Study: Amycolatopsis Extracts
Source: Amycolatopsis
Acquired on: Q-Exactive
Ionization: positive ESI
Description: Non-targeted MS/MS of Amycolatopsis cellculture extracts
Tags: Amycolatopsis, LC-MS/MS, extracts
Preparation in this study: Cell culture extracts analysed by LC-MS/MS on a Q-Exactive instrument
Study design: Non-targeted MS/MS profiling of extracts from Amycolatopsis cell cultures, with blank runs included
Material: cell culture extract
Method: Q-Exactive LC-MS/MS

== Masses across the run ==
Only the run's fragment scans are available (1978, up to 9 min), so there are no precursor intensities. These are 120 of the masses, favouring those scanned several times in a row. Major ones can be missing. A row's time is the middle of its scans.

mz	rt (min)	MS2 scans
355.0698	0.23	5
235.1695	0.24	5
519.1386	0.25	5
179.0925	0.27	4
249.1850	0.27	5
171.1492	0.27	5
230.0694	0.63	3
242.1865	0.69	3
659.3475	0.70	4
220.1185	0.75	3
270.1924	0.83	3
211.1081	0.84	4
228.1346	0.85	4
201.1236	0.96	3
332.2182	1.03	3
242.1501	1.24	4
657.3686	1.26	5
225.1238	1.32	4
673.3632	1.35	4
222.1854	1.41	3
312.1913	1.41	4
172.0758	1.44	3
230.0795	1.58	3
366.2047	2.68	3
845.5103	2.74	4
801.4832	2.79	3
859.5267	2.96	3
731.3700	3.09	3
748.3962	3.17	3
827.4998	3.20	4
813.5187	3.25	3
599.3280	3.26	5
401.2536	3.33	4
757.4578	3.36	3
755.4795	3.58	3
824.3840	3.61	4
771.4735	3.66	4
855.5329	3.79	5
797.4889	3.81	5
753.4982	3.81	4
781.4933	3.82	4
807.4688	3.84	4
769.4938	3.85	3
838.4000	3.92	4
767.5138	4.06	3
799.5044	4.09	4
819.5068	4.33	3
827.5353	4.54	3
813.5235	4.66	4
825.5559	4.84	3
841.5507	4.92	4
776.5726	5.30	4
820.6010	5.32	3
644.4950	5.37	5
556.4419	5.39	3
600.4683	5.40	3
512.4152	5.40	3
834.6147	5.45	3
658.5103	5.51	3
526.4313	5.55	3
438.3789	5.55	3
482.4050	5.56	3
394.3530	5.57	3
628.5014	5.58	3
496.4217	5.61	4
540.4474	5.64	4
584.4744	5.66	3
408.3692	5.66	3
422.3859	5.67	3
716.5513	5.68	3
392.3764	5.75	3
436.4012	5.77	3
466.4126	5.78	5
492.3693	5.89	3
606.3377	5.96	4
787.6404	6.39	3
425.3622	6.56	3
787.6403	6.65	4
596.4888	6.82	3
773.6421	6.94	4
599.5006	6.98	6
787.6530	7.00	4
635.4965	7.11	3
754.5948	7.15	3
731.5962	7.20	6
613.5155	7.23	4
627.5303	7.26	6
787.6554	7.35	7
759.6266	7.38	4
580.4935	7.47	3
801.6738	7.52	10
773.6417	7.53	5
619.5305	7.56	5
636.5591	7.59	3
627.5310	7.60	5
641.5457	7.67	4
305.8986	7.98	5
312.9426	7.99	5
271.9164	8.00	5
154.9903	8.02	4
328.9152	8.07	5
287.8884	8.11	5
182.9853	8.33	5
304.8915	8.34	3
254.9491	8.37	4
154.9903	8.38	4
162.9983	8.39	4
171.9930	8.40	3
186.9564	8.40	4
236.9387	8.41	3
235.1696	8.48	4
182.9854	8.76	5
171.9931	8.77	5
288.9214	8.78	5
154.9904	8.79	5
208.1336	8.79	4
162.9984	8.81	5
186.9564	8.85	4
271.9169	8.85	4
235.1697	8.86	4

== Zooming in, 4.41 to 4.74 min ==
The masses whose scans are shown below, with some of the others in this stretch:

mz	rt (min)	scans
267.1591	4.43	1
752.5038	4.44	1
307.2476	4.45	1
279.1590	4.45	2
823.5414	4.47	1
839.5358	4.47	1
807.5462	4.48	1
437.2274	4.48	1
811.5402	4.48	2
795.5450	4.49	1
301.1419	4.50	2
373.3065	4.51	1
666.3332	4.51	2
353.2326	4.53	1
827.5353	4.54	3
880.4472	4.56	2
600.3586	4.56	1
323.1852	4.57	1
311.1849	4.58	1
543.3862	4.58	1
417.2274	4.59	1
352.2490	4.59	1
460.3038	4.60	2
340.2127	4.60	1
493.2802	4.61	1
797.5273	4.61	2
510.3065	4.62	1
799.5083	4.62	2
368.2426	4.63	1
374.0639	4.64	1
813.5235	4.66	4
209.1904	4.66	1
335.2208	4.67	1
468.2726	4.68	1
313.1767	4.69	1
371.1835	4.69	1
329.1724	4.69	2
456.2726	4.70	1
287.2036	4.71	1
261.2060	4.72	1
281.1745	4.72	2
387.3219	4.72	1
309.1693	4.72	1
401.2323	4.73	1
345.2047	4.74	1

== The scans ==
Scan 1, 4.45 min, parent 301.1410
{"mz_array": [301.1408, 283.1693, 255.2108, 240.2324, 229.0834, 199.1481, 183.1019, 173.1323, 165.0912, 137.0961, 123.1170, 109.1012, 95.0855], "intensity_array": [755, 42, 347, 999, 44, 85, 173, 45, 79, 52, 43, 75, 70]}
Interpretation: Ion formula C16H22NaO4+; adduct and structure open. Another ion of the same compound would help confirm this. Much of the strong signal is not assigned to this ion.

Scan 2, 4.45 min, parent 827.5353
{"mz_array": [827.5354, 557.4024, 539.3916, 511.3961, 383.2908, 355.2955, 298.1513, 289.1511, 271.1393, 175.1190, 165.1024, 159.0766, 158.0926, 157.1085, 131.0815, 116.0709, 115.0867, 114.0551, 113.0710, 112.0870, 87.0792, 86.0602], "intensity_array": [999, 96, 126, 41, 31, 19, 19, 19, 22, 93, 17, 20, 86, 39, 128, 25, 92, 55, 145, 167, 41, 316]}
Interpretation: Ion C38H71N10O10+, likely [M+H]+ of C38H70N10O10; structure open. Estimated probability 0.91.

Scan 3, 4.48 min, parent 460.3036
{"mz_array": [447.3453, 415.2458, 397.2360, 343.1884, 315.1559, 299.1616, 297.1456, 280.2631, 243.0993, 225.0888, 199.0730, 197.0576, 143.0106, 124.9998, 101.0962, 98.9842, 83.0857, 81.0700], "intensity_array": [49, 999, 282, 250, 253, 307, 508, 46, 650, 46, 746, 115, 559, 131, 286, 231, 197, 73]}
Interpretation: Neutral losses: C2H7N to 415.2458. Ion C20H47NO8P+, likely [M+NH4]+ of C20H43O8P; structure open. Estimated probability 0.77.

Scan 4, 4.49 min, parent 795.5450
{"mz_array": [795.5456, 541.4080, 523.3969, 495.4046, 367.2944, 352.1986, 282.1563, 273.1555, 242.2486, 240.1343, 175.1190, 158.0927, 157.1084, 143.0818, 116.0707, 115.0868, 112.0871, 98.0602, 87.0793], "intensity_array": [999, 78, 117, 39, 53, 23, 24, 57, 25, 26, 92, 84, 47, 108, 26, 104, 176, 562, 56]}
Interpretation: Low-mass fragments fit 157.1084 C6H13N4O+, 143.0818 C6H11N2O2+, 115.0868 C5H11N2O+, 98.0602 C5H8NO+.

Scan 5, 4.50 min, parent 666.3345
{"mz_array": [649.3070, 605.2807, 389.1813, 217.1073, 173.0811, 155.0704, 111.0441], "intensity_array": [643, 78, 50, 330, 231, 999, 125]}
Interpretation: Ion C30H52NO15+, likely [M+NH4]+ of C30H48O15; structure open. Estimated probability 0.95.
Possible structures for C30H48O15 [M+NH4]+ (probability): O=C1CCCCC(=O)OCCOCCOC(=O)CCCCC(=O)OCCOCCOC(=O)CCCCC(=O)OCCOCCO1 (in silico) 21% | none of these 79%

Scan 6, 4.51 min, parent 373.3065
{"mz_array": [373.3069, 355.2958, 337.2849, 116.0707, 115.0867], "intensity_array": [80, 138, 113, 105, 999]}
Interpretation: Ion C20H41N2O4+, likely [M+H]+ of C20H40N2O4; structure open. Estimated probability 0.99. Likely class: Carboxylic acids and derivatives.
Possible structures for C20H40N2O4 [M+H]+ (probability): CCCCCCCCCCCCC(O)CC(=O)NC(CCCN)C(=O)O (in silico) 18% | none of these 82%

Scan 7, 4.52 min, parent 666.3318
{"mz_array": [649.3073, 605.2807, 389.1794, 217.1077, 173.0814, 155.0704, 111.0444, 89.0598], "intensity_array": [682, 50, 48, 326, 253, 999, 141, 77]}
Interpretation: Ion C30H52NO15+, likely [M+NH4]+ of C30H48O15; structure open. Estimated probability 0.92.
Possible structures for C30H48O15 [M+NH4]+ (probability): O=C1CCCCC(=O)OCCOCCOC(=O)CCCCC(=O)OCCOCCOC(=O)CCCCC(=O)OCCOCCO1 (in silico) 21% | none of these 79%

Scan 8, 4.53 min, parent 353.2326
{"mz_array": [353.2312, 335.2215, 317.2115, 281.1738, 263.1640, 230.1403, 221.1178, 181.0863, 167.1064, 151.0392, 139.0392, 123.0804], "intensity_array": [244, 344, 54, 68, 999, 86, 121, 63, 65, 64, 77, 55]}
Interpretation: Ion formula C20H33O5+; adduct and structure open. Estimated probability 0.99.

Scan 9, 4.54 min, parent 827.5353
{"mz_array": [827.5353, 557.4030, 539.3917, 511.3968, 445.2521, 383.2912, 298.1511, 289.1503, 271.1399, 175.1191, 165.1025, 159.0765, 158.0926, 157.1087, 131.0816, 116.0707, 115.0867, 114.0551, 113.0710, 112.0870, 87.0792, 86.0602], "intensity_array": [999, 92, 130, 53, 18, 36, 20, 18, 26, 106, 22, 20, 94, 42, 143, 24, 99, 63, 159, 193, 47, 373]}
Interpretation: Ion C38H71N10O10+, likely [M+H]+ of C38H70N10O10; structure open. Estimated probability 0.90.

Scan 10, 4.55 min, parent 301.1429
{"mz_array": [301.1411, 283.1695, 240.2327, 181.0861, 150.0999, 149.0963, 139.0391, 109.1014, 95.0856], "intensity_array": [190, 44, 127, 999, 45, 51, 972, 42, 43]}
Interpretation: Ion formula probably C16H22NaO4+. Another ion of the same compound would help confirm this. Estimated probability 0.61.

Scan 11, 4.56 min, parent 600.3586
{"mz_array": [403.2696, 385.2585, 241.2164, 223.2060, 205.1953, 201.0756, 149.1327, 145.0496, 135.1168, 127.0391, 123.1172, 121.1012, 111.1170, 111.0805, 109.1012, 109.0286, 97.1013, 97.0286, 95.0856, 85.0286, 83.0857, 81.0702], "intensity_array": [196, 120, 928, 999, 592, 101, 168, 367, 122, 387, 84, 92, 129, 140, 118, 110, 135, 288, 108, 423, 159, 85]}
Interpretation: Ion C27H54NO13+, likely [M+NH4]+ of C27H50O13; structure open. Estimated probability 0.99.

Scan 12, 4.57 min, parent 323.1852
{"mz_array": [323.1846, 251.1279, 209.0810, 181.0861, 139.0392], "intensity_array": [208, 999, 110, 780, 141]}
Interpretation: Ion formula probably C18H27O5+. Estimated probability 0.82.

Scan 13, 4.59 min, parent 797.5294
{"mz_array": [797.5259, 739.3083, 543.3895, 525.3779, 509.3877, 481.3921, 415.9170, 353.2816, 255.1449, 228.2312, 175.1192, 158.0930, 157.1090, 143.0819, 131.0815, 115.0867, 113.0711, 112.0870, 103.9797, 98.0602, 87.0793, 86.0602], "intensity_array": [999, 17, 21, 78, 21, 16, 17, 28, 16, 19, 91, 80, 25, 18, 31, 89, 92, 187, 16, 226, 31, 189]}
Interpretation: Ion formula probably C37H69N10O9+. Estimated probability 0.56.

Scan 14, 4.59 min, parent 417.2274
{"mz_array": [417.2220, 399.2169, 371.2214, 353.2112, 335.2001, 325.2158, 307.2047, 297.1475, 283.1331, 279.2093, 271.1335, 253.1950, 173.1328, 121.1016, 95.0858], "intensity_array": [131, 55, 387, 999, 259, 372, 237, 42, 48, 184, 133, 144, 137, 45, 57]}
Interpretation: Ion formula C24H33O6+; adduct and structure open. Estimated probability 1.00.

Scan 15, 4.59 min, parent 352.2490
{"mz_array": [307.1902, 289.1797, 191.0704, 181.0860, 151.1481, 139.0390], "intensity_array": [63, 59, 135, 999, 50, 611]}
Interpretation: Ion formula probably C20H34NO4+. Estimated probability 0.90.

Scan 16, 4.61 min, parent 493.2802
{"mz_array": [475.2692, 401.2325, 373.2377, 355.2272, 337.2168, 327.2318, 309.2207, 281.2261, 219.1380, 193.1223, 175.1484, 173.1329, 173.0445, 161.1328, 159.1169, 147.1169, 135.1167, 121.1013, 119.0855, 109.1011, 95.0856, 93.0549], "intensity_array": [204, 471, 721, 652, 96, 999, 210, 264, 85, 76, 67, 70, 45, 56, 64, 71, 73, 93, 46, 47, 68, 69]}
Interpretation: Ion formula C27H41O8+; adduct and structure open. Estimated probability 1.00.

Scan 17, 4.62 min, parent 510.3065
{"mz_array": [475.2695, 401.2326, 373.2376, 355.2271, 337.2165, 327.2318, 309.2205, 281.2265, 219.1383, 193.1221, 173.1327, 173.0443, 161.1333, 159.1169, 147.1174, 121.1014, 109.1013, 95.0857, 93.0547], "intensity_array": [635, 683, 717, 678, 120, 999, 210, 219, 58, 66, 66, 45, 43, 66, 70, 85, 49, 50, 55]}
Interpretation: Ion C27H44NO8+, likely [M+NH4]+ of C27H40O8; structure open. Estimated probability 0.99.

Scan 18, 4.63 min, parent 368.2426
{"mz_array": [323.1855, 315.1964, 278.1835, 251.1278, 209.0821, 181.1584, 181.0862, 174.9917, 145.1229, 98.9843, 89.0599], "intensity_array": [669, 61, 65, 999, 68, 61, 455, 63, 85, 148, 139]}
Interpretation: Neutral losses: C2H7N to 323.1855. Ion formula probably C20H34NO5+. Estimated probability 0.85.

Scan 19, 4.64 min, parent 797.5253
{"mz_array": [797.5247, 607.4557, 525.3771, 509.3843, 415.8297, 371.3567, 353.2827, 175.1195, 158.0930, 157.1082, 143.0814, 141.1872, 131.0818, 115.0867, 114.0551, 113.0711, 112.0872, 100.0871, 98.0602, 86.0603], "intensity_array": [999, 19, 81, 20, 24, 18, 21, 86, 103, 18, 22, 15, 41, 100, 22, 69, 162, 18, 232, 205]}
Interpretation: Ion formula probably C37H69N10O9+. Estimated probability 0.56.

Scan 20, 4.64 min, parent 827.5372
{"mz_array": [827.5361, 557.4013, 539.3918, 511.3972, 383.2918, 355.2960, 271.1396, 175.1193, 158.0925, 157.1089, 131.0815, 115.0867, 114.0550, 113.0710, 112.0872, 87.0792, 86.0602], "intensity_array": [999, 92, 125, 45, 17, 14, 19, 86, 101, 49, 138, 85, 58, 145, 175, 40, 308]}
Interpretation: Ion C38H71N10O10+, likely [M+H]+ of C38H70N10O10; structure open. Estimated probability 0.91.

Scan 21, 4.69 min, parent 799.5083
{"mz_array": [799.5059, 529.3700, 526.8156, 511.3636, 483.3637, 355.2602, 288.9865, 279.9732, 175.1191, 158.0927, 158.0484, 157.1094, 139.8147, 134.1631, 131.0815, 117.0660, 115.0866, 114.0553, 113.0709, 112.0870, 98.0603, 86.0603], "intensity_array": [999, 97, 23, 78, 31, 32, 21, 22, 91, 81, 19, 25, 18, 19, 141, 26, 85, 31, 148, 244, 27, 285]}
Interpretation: Ion C36H67N10O10+, likely [M+H]+ of C36H66N10O10; structure open. Estimated probability 0.85. Likely class: Carboxylic acids and derivatives.
Possible structures for C36H66N10O10 [M+H]+ (probability): CCCCCCCCCCCCC(=O)NC(CCCN(O)C=O)C(=O)NC(CCCNC(=N)N)C(=O)N(O)CCCC1NC(=O)C(CCCN(O)C=O)NC1=O (in silico) 7% | CC(C)CCCCCCCCCC(=O)NC(CCCN(O)C=O)C(=O)NC(CCCNC(=N)N)C(=O)N(O)CCCC1NC(=O)C(CCCN(O)C=O)NC1=O (in silico) 5% | CCC(C)CCCCCCCCC(=O)NC(CCCN(O)C=O)C(=O)NC(CCCNC(=N)N)C(=O)N(O)CCCC1NC(=O)C(CCCN(O)C=O)NC1=O (in silico) 3% | none of these 85%

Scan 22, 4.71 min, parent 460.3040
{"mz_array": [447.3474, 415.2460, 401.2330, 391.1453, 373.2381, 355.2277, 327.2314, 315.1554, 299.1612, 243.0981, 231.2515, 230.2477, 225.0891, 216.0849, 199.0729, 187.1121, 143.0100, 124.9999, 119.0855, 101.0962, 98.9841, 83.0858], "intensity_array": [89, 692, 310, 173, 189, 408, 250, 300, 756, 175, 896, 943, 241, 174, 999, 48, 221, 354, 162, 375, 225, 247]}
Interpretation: Neutral losses: C2H7N to 415.2460. Low-mass fragments fit 119.0855 C9H11+, 101.0962 C6H13O+, 83.0858 C6H11+.

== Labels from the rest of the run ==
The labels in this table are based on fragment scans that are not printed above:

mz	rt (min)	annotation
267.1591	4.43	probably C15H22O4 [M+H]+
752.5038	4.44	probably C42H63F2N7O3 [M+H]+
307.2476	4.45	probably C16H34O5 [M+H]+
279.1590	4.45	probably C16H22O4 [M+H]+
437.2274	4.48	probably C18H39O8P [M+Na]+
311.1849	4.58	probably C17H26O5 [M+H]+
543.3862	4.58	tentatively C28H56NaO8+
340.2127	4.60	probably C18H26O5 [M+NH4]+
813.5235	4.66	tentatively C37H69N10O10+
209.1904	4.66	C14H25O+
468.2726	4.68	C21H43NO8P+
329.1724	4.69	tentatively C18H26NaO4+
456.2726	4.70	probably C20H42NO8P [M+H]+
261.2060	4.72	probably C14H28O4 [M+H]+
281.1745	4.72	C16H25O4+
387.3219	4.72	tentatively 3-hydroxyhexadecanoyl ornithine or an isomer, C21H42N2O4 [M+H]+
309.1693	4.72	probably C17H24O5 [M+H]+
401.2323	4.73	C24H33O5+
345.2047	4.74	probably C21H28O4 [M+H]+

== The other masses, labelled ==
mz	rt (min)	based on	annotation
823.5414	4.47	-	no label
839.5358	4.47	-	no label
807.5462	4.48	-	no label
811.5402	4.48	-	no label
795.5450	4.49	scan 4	no label
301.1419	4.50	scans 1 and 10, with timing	probably [M+Na]+ of the molecule that gives 279.1590 (C16H22O4)
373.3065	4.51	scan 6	probably C20H40N2O4 [M+H]+
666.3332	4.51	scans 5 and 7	probably C30H48O15 [M+NH4]+
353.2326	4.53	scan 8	C20H33O5+
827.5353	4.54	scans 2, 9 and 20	probably C38H70N10O10 [M+H]+
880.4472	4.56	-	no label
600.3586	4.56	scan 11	probably C27H50O13 [M+NH4]+
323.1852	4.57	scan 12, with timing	probably [M+H]+ of the molecule that gives 340.2127 (C18H26O5)
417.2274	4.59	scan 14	C24H33O6+
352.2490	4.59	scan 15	tentatively C20H34NO4+
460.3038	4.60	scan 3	probably C20H43O8P [M+NH4]+
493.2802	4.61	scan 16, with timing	probably [M+H]+ of the molecule that gives 510.3065 (C27H40O8)
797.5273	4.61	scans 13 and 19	tentatively C37H69N10O9+
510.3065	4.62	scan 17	probably C27H40O8 [M+NH4]+
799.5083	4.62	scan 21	probably C36H66N10O10 [M+H]+
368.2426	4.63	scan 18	tentatively C20H34NO5+
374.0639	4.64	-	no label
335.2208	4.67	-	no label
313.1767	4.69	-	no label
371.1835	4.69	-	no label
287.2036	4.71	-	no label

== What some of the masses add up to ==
- At 4.45 min, 2 masses probably come from one molecule, C16H22O4: 279.1590 [M+H]+ and 301.1419 [M+Na]+.
- At 4.60 min, 2 masses probably come from one molecule, C18H26O5: 340.2127 [M+NH4]+ and 323.1852 [M+H]+.
- At 4.62 min, 2 masses probably come from one molecule, C27H40O8: 510.3065 [M+NH4]+ and 493.2802 [M+H]+.